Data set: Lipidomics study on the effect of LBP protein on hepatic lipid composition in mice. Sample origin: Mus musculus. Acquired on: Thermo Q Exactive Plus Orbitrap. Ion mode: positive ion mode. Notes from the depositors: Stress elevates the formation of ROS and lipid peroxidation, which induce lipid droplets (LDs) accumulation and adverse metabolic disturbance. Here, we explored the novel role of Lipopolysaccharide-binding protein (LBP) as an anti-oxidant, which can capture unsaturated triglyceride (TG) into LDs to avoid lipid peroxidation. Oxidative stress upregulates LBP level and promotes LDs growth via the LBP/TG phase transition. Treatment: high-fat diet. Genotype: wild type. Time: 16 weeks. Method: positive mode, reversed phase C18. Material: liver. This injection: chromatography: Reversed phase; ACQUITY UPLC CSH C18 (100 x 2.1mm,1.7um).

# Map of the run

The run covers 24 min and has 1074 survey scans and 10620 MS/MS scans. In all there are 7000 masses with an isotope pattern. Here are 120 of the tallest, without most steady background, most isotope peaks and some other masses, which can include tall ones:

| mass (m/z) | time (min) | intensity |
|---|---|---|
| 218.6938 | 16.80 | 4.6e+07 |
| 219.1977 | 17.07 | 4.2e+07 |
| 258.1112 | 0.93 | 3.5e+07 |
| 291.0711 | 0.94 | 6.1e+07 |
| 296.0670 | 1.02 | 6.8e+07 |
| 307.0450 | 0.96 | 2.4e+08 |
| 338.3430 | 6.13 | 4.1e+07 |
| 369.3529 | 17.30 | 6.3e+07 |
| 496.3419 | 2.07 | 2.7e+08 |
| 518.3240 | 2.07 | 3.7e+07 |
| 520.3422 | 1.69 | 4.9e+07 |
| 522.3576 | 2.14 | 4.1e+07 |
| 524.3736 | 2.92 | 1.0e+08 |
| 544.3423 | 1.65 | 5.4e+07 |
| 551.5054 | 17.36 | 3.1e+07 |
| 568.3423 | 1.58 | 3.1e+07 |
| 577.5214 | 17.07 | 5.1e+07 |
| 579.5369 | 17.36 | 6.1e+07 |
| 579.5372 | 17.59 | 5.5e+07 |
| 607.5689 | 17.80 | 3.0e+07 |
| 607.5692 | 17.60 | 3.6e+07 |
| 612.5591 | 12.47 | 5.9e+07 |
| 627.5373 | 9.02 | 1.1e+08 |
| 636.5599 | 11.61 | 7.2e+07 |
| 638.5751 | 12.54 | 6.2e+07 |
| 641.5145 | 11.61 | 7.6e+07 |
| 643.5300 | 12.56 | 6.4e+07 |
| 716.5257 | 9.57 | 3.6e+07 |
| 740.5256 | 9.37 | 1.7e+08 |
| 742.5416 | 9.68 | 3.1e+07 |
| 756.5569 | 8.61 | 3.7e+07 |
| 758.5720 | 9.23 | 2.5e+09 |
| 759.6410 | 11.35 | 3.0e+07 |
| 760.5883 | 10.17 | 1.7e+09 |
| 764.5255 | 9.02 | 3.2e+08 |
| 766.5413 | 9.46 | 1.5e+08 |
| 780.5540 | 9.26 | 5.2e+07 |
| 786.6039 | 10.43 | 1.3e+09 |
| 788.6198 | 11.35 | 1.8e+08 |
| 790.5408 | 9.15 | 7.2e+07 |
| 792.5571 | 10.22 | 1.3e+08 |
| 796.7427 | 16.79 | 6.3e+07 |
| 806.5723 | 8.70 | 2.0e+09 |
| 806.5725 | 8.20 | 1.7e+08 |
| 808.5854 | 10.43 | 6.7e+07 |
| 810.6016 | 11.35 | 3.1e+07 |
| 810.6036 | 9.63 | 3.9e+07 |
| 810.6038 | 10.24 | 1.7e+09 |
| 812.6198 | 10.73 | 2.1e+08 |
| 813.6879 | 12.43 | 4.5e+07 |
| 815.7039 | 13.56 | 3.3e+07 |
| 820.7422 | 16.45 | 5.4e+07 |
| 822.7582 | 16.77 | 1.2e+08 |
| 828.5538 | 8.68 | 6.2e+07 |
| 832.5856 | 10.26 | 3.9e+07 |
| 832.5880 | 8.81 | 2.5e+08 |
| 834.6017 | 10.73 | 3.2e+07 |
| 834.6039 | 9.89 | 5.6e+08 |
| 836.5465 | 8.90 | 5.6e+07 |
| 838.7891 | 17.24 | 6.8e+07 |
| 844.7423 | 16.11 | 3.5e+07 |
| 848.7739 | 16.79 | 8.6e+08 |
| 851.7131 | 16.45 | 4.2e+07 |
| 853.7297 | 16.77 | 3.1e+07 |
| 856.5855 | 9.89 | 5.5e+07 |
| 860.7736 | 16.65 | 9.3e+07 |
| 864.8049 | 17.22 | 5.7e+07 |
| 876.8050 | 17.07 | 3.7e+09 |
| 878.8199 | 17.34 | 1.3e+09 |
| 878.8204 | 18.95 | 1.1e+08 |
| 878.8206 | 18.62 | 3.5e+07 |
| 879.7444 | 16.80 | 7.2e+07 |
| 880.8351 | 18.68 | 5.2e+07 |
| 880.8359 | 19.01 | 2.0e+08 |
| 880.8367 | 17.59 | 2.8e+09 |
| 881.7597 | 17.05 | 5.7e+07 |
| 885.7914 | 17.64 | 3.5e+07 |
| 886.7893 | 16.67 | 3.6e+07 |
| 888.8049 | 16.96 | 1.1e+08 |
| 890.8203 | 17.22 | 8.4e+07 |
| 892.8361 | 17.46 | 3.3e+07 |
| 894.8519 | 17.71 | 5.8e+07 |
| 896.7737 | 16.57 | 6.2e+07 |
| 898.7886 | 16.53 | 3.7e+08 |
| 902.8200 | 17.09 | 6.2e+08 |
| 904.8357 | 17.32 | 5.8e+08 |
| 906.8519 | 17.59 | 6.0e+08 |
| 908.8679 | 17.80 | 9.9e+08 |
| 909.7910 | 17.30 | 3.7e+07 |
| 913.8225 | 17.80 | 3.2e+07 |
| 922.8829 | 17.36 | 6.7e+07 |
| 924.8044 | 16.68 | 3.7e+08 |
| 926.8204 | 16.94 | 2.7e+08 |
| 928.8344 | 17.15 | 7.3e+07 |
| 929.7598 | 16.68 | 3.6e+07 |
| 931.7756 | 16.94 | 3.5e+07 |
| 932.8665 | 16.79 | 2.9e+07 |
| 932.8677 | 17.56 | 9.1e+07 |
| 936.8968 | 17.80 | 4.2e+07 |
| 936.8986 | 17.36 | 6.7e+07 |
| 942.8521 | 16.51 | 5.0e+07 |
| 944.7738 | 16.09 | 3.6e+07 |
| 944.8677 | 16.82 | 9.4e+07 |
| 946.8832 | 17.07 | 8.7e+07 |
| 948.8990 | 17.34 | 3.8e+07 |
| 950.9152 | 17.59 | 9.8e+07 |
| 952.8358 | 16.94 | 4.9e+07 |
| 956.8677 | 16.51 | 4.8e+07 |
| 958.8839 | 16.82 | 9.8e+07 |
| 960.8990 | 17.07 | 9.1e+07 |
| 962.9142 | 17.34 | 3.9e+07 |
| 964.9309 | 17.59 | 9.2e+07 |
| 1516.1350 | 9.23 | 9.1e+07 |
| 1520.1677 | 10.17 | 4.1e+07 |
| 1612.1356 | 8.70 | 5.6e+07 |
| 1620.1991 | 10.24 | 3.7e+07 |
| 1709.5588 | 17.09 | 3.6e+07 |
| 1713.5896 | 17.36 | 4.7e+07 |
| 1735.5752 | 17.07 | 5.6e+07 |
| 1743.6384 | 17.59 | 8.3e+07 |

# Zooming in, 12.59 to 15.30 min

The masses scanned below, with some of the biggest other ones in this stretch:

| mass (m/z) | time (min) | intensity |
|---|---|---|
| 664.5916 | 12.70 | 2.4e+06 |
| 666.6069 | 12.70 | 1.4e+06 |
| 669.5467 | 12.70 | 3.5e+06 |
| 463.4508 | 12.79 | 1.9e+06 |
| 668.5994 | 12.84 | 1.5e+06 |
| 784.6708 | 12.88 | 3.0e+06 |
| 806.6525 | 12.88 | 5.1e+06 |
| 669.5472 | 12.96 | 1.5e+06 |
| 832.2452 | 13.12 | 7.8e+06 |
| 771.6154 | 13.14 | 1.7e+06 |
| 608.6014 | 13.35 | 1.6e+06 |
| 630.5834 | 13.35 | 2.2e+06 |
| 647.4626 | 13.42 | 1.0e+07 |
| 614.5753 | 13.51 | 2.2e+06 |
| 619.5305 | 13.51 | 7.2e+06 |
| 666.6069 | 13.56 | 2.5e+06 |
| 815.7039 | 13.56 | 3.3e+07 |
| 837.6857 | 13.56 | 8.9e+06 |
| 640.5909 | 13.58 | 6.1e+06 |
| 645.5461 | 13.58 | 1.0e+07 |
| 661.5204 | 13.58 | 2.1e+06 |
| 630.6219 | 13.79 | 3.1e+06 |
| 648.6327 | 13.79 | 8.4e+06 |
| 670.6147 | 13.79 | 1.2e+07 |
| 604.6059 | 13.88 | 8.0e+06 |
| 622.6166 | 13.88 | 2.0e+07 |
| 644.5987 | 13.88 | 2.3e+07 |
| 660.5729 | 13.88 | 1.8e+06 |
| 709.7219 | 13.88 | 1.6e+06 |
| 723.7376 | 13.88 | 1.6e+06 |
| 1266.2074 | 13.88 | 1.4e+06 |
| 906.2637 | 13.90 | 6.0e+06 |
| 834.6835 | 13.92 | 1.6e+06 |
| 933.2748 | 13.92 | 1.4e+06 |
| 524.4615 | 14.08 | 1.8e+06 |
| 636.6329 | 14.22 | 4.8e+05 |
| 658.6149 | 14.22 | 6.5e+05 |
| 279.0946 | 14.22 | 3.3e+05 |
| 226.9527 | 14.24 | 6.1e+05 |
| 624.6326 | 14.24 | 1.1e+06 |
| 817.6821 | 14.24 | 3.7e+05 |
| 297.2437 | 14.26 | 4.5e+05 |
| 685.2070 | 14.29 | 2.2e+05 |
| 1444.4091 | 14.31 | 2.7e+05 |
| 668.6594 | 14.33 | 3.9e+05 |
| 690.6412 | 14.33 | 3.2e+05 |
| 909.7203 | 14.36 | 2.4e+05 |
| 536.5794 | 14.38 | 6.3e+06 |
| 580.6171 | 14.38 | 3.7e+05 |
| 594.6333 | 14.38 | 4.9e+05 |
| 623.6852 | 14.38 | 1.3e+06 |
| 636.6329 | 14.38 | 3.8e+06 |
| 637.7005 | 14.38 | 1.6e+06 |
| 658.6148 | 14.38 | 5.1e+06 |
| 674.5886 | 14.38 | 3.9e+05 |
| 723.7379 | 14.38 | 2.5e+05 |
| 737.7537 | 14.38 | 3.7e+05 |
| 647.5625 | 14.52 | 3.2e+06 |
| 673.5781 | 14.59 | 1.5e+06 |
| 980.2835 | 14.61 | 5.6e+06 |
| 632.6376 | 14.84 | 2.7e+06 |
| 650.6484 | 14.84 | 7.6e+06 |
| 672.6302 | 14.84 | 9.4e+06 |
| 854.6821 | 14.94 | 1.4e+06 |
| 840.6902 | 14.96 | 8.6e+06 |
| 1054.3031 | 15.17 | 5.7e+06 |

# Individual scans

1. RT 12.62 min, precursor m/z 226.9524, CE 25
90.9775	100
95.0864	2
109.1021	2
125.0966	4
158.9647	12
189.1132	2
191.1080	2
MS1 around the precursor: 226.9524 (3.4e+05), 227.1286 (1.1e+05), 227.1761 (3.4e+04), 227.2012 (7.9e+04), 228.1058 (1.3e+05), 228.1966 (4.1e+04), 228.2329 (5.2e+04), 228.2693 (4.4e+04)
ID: Reads as salt cluster ion. Confidence 0.97.

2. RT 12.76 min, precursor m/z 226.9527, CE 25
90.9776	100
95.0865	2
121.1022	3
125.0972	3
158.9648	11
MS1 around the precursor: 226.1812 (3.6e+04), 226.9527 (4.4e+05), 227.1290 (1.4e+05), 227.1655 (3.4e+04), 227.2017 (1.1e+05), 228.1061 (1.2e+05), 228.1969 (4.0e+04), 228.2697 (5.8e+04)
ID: Reads as salt cluster ion. Confidence 0.97.

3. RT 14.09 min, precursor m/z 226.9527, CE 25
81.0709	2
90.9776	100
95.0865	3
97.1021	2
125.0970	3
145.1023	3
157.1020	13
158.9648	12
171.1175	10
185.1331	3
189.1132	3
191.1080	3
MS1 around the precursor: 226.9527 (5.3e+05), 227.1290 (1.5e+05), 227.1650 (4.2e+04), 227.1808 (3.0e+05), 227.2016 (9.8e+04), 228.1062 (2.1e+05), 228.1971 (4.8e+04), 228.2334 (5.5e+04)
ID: Reads as salt cluster ion. Confidence 0.97. The spectrum may be mixed.

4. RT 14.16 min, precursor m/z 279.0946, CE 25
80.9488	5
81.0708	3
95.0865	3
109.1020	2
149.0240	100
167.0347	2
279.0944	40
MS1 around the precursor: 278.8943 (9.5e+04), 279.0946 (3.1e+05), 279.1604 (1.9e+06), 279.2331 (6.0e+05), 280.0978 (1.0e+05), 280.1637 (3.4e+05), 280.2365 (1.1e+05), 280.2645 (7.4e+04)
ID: Tentative composition C18H16OP+. Some main peaks are unassigned, so the spectrum may be mixed. The spectrum may be mixed.

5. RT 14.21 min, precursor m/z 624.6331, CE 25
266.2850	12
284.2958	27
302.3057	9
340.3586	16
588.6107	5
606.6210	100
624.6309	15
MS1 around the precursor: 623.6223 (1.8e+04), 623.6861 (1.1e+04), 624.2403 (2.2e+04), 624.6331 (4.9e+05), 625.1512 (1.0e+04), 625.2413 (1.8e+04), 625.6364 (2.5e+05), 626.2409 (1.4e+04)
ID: Composition C40H82NO3+; not identified further.

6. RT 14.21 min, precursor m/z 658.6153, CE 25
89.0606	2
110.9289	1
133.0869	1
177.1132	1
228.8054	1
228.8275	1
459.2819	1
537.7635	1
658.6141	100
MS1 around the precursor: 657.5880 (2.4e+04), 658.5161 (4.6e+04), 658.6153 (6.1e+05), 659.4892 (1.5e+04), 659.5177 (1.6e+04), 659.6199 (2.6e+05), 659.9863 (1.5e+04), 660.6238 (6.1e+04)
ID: [M+Na]+ of Cer 41:1;O2, C41H81NO3. This ion alone may not settle the call. Confidence 0.93.

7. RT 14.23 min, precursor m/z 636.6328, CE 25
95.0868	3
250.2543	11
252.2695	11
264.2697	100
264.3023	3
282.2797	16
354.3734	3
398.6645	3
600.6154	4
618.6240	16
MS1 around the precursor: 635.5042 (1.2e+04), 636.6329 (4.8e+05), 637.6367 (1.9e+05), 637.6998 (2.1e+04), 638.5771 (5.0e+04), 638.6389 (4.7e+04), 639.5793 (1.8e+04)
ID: Appears at about the same time as scan 6, and together they fit one molecule, C41H81NO3, as [M+Na]+ there and [M+H]+ here. Cer 18:1;O2/23:0, C41H81NO3, [M+H]+; ceramide by its class-specific fragments.
Fragment ions:
250.2543 C17H32N+
618.6240 C41H80NO2+ loss of H2O

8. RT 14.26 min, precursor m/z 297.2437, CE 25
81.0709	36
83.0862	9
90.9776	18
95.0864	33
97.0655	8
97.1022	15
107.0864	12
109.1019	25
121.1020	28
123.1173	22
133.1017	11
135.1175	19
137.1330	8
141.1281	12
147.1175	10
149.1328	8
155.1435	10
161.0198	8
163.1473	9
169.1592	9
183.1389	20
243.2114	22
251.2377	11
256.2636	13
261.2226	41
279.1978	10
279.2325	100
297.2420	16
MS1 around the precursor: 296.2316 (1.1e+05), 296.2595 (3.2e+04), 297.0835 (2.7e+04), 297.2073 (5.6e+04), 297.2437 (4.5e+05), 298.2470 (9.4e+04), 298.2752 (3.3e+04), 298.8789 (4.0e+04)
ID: Composition C18H33O3+; not identified further. Confidence 1.00.
Fragment ions:
81.0709 C6H9+
83.0862 C6H11+
95.0864 C7H11+
97.0655 C6H9O+
97.1022 C7H13+
107.0864 C8H11+
109.1019 C8H13+
121.1020 C9H13+
123.1173 C9H15+
133.1017 C10H13+
135.1175 C10H15+
137.1330 C10H17+
141.1281 C9H17O+
147.1175 C11H15+
149.1328 C11H17+
155.1435 C10H19O+
169.1592 C11H21O+
183.1389 C11H19O2+
261.2226 C18H29O+ loss of 2 H2O
297.2420 C18H33O3+ precursor

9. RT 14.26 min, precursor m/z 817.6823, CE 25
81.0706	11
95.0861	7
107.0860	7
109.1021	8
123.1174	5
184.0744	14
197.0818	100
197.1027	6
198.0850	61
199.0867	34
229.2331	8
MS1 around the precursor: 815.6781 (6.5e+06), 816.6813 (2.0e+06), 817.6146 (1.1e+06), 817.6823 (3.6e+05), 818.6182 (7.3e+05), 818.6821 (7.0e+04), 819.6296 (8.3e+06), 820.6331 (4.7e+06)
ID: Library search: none. No formula scored well. By mass alone: 123.1174 C9H15+, 109.1021 C8H13+, 107.0860 C8H11+, 95.0861 C7H11+, 81.0706 C6H9+. The spectrum may be mixed.

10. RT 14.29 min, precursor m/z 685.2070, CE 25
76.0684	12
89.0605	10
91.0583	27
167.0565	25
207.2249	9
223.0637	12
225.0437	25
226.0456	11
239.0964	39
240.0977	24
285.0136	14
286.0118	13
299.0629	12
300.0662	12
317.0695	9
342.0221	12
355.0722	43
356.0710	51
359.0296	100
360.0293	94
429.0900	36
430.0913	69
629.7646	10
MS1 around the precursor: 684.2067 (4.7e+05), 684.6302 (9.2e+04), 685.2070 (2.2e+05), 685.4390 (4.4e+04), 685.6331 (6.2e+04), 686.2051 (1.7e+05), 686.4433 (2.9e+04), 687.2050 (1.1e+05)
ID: Reads as siloxane background ion. Confidence 0.95.

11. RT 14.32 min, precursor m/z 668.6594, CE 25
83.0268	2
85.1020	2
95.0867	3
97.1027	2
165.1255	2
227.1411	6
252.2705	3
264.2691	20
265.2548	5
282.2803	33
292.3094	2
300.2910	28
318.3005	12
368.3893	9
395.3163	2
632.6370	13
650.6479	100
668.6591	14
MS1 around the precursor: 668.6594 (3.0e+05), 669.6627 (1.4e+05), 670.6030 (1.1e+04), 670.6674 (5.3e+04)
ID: C42H86NO4+; most likely C42H85NO4 as [M+H]+. No structure assigned. Confidence 0.99. Likely class: Sphingolipids.
Fragment ions:
265.2548 C18H33O+
632.6370 C42H82NO2+ loss of 2 H2O
650.6479 C42H84NO3+ loss of H2O
668.6591 C42H86NO4+ precursor

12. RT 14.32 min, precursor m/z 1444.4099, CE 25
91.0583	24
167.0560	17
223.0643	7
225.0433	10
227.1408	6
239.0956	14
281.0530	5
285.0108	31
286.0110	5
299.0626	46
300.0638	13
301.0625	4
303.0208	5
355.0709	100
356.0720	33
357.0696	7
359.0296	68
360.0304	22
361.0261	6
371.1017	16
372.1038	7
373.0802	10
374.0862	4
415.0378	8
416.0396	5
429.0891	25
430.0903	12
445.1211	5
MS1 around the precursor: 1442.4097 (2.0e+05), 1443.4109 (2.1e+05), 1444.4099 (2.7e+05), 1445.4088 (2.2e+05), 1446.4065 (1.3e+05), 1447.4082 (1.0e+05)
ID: Reads as siloxane background ion. Confidence 0.95.

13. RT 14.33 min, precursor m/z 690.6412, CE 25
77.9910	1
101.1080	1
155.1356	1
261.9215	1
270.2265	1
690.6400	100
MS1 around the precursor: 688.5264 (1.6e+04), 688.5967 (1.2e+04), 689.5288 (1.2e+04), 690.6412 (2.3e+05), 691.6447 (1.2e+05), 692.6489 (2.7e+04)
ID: Appears at about the same time as scan 11, and together they fit one molecule, C42H85NO4, as [M+H]+ there and [M+Na]+ here. The ion is then C42H85NNaO4+.

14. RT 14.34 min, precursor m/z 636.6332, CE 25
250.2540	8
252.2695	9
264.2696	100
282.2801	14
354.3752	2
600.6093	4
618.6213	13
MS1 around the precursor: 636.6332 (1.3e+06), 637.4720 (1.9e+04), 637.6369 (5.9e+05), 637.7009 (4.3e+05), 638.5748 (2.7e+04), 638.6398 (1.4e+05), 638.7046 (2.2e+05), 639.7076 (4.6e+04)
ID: The fragments point to ceramide: Cer 18:1;O2/23:0, C41H81NO3, [M+H]+.
Fragment ions:
618.6213 C41H80NO2+ loss of H2O

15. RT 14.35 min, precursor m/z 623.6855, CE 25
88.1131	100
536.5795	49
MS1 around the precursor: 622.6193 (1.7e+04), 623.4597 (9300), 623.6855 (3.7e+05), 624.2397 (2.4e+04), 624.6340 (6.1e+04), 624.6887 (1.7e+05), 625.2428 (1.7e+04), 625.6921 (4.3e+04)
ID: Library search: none. Tentative formulas, best first: C41H87N2O+, score 0.16. By mass alone: 88.1131 C5H14N+.

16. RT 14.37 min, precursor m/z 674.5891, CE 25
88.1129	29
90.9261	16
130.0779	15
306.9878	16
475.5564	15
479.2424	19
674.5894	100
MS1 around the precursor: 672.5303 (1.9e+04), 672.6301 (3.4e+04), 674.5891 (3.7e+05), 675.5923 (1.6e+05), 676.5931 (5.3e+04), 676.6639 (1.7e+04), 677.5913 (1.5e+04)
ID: Appears at about the same time as scan 14, and together they fit one molecule, C41H81NO3, as [M+H]+ there and [M+K]+ here. So this ion is probably C41H81KNO3+.

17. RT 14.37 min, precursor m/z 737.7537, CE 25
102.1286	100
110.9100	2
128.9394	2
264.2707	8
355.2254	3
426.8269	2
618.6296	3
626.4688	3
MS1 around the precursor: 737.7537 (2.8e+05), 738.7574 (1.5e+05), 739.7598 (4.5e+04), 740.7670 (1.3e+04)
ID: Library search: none. Tentative formulas, best first: C47H97N2O3+, score 0.55. The first would be C47H96N2O3 as [M+H]+. If C47H97N2O3+: fragment formulas: 264.2707 C18H34N+, 102.1286 C6H16N+.

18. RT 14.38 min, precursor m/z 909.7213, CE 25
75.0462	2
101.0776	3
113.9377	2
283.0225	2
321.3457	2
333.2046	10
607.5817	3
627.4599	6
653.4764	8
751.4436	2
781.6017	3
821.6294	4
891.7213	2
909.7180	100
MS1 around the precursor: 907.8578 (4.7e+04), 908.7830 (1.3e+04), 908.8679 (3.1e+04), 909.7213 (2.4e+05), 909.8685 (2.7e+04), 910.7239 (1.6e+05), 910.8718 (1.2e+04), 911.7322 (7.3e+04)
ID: Tentative composition C55H98NaO8+. This ion alone may not settle the call.

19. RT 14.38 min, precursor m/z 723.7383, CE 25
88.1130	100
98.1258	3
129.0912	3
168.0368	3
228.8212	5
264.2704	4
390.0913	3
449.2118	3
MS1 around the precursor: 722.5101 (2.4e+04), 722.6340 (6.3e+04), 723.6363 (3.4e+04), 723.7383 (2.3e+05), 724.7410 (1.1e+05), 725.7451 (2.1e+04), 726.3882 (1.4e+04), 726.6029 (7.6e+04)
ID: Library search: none. Tentative formulas, best first: C46H95N2O3+, score 0.47. By mass alone: 88.1130 C5H14N+.

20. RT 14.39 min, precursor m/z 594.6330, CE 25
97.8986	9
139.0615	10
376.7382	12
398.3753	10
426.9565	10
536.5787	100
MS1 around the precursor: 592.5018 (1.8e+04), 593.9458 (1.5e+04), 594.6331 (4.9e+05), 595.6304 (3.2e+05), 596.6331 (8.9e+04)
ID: Reads as inorganic or metal-containing ion. Confidence 0.65.

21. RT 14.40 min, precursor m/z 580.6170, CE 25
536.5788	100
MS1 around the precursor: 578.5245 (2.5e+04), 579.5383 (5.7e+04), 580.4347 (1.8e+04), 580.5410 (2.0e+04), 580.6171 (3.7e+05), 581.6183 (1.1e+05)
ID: Reads as inorganic or metal-containing ion. Confidence 0.65.

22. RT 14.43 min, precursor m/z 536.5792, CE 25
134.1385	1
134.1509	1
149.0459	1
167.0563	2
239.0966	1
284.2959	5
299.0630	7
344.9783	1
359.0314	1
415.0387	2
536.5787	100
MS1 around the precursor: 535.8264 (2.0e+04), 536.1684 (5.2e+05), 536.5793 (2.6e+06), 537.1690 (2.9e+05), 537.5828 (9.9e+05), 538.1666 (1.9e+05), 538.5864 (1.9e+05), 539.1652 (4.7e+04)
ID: Reads as siloxane background ion. Confidence 0.95.

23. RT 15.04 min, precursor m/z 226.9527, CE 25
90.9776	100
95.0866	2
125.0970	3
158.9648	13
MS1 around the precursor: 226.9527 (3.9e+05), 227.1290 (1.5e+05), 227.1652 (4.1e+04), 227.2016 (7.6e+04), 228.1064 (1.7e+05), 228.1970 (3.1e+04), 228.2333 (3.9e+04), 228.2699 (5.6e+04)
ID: Reads as salt cluster ion. Confidence 0.97.

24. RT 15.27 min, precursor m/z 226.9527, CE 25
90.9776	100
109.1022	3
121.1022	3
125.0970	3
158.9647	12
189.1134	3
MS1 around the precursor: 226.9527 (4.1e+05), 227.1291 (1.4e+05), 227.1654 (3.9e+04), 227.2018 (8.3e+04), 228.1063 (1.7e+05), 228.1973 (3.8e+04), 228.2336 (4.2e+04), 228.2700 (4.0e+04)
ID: Reads as salt cluster ion. Confidence 0.97.

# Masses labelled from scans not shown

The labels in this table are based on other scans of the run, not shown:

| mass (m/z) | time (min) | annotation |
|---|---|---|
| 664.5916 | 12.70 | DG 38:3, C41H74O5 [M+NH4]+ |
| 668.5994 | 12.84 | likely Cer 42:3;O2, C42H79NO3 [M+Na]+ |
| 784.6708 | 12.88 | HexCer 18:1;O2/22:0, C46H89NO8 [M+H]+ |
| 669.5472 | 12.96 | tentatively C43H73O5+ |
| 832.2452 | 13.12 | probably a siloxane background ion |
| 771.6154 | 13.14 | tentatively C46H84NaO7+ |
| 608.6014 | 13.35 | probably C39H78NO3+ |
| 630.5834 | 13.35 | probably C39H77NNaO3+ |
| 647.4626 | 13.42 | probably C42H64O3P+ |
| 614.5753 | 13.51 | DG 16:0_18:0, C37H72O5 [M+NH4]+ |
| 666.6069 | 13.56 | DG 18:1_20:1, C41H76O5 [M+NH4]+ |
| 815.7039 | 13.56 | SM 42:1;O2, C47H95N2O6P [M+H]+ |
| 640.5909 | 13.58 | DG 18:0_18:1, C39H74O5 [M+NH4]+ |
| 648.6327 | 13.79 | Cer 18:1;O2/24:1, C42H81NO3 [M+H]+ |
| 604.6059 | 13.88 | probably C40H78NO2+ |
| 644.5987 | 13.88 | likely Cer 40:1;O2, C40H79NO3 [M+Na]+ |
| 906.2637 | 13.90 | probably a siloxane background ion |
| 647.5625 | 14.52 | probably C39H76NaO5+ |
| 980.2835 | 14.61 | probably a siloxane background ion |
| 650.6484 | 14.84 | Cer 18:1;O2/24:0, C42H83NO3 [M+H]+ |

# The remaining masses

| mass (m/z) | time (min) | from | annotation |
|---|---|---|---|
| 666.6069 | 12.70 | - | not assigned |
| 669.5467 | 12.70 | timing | probably [M+Na]+ of the molecule that gives 664.5916 (DG 38:3) |
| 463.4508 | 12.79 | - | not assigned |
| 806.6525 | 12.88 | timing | probably [M+Na]+ of the molecule that gives 784.6708 (HexCer 18:1;O2/22:0) |
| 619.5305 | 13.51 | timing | probably [M+Na]+ of the molecule that gives 614.5753 (DG 16:0_18:0) |
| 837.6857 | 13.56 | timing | probably [M+Na]+ of the molecule that gives 815.7039 (SM 42:1;O2) |
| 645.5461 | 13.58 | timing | probably [M+Na]+ of the molecule that gives 640.5909 (DG 18:0_18:1) |
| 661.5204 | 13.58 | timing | probably [M+K]+ of the molecule that gives 640.5909 (DG 18:0_18:1) |
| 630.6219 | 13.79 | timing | probably [M+H-H2O]+ of the molecule that gives 648.6327 (Cer 18:1;O2/24:1) |
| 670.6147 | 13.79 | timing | probably [M+Na]+ of the molecule that gives 648.6327 (Cer 18:1;O2/24:1) |
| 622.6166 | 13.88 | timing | probably [M+H]+ of the molecule that gives 644.5987 (likely Cer 40:1;O2) |
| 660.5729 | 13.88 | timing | probably [M+K]+ of the molecule that gives 644.5987 (likely Cer 40:1;O2) |
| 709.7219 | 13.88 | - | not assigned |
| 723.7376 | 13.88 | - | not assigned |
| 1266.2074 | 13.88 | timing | probably [2M+Na]+ of the molecule that gives 644.5987 (likely Cer 40:1;O2) |
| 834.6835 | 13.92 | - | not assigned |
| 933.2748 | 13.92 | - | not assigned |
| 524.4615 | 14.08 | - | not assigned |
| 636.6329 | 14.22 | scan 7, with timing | probably [M+H]+ of the molecule that gives 658.6149 (likely Cer 41:1;O2) |
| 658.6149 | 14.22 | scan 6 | likely Cer 41:1;O2, C41H81NO3 [M+Na]+ |
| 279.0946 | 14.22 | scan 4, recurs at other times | tentatively C18H16OP+ (the spectrum may be mixed) (perhaps background, or a peak's tail) |
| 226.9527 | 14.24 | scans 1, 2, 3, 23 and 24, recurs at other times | probably a salt cluster ion (perhaps background, or a peak's tail) |
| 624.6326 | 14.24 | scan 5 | probably C40H82NO3+ |
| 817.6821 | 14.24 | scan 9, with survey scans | probably an isotope peak of 814.6752 |
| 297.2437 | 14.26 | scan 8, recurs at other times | C18H33O3+ (perhaps background, or a peak's tail) |
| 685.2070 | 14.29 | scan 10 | probably a siloxane background ion |
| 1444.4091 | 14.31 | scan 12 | probably a siloxane background ion |
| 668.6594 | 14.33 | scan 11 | probably C42H85NO4 [M+H]+ |
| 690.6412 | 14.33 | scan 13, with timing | probably [M+Na]+ of the molecule that gives 668.6594 (C42H85NO4) |
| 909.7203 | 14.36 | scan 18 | tentatively C55H98NaO8+ |
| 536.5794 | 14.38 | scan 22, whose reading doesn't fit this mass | not assigned |
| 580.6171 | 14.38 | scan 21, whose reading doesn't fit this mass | not assigned |
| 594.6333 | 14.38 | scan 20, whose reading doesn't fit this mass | not assigned |
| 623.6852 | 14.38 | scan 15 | not assigned |
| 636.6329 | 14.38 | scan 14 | Cer 18:1;O2/23:0, C41H81NO3 [M+H]+ |
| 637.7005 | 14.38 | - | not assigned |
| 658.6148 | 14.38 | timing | probably [M+Na]+ of the molecule that gives 636.6329 (Cer 18:1;O2/23:0) |
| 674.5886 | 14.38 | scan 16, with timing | probably [M+K]+ of the molecule that gives 636.6329 (Cer 18:1;O2/23:0) |
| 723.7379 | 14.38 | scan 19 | not assigned |
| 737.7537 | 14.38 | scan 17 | not assigned |
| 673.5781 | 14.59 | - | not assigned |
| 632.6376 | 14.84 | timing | probably [M+H-H2O]+ of the molecule that gives 650.6484 (Cer 18:1;O2/24:0) |
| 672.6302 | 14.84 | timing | probably [M+Na]+ of the molecule that gives 650.6484 (Cer 18:1;O2/24:0) |
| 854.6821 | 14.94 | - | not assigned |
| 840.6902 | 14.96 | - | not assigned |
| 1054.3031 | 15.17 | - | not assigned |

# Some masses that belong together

- At 12.70 min, 2 masses probably come from one molecule, DG 38:3 (C41H74O5): 664.5916 [M+NH4]+ and 669.5467 [M+Na]+.
- At 12.88 min, 2 masses probably come from one molecule, HexCer 18:1;O2/22:0 (C46H89NO8): 784.6708 [M+H]+ and 806.6525 [M+Na]+.
- At 13.51 min, 2 masses probably come from one molecule, DG 16:0_18:0 (C37H72O5): 614.5753 [M+NH4]+ and 619.5305 [M+Na]+.
- At 13.56 min, 2 masses probably come from one molecule, SM 42:1;O2 (C47H95N2O6P): 815.7039 [M+H]+ and 837.6857 [M+Na]+.
- At 13.58 min, 3 masses probably come from one molecule, DG 18:0_18:1 (C39H74O5): 640.5909 [M+NH4]+, 645.5461 [M+Na]+ and 661.5204 [M+K]+.
- At 13.79 min, 3 masses probably come from one molecule, Cer 18:1;O2/24:1 (C42H81NO3): 648.6327 [M+H]+, 670.6147 [M+Na]+ and 630.6219 [M+H-H2O]+.
- At 13.88 min, 4 masses probably come from one molecule, likely Cer 40:1;O2 (C40H79NO3): 644.5987 [M+Na]+, 622.6166 [M+H]+, 660.5729 [M+K]+ and 1266.2074 [2M+Na]+.
- At 14.22 min, 2 masses probably come from one molecule, likely Cer 41:1;O2 (C41H81NO3): 658.6149 [M+Na]+ and 636.6329 [M+H]+.
- At 14.33 min, 2 masses probably come from one molecule, C42H85NO4: 668.6594 [M+H]+ and 690.6412 [M+Na]+.
- At 14.38 min, 3 masses probably come from one molecule, Cer 18:1;O2/23:0 (C41H81NO3): 636.6329 [M+H]+, 658.6148 [M+Na]+ and 674.5886 [M+K]+.
- At 14.84 min, 3 masses probably come from one molecule, Cer 18:1;O2/24:0 (C42H83NO3): 650.6484 [M+H]+, 672.6302 [M+Na]+ and 632.6376 [M+H-H2O]+.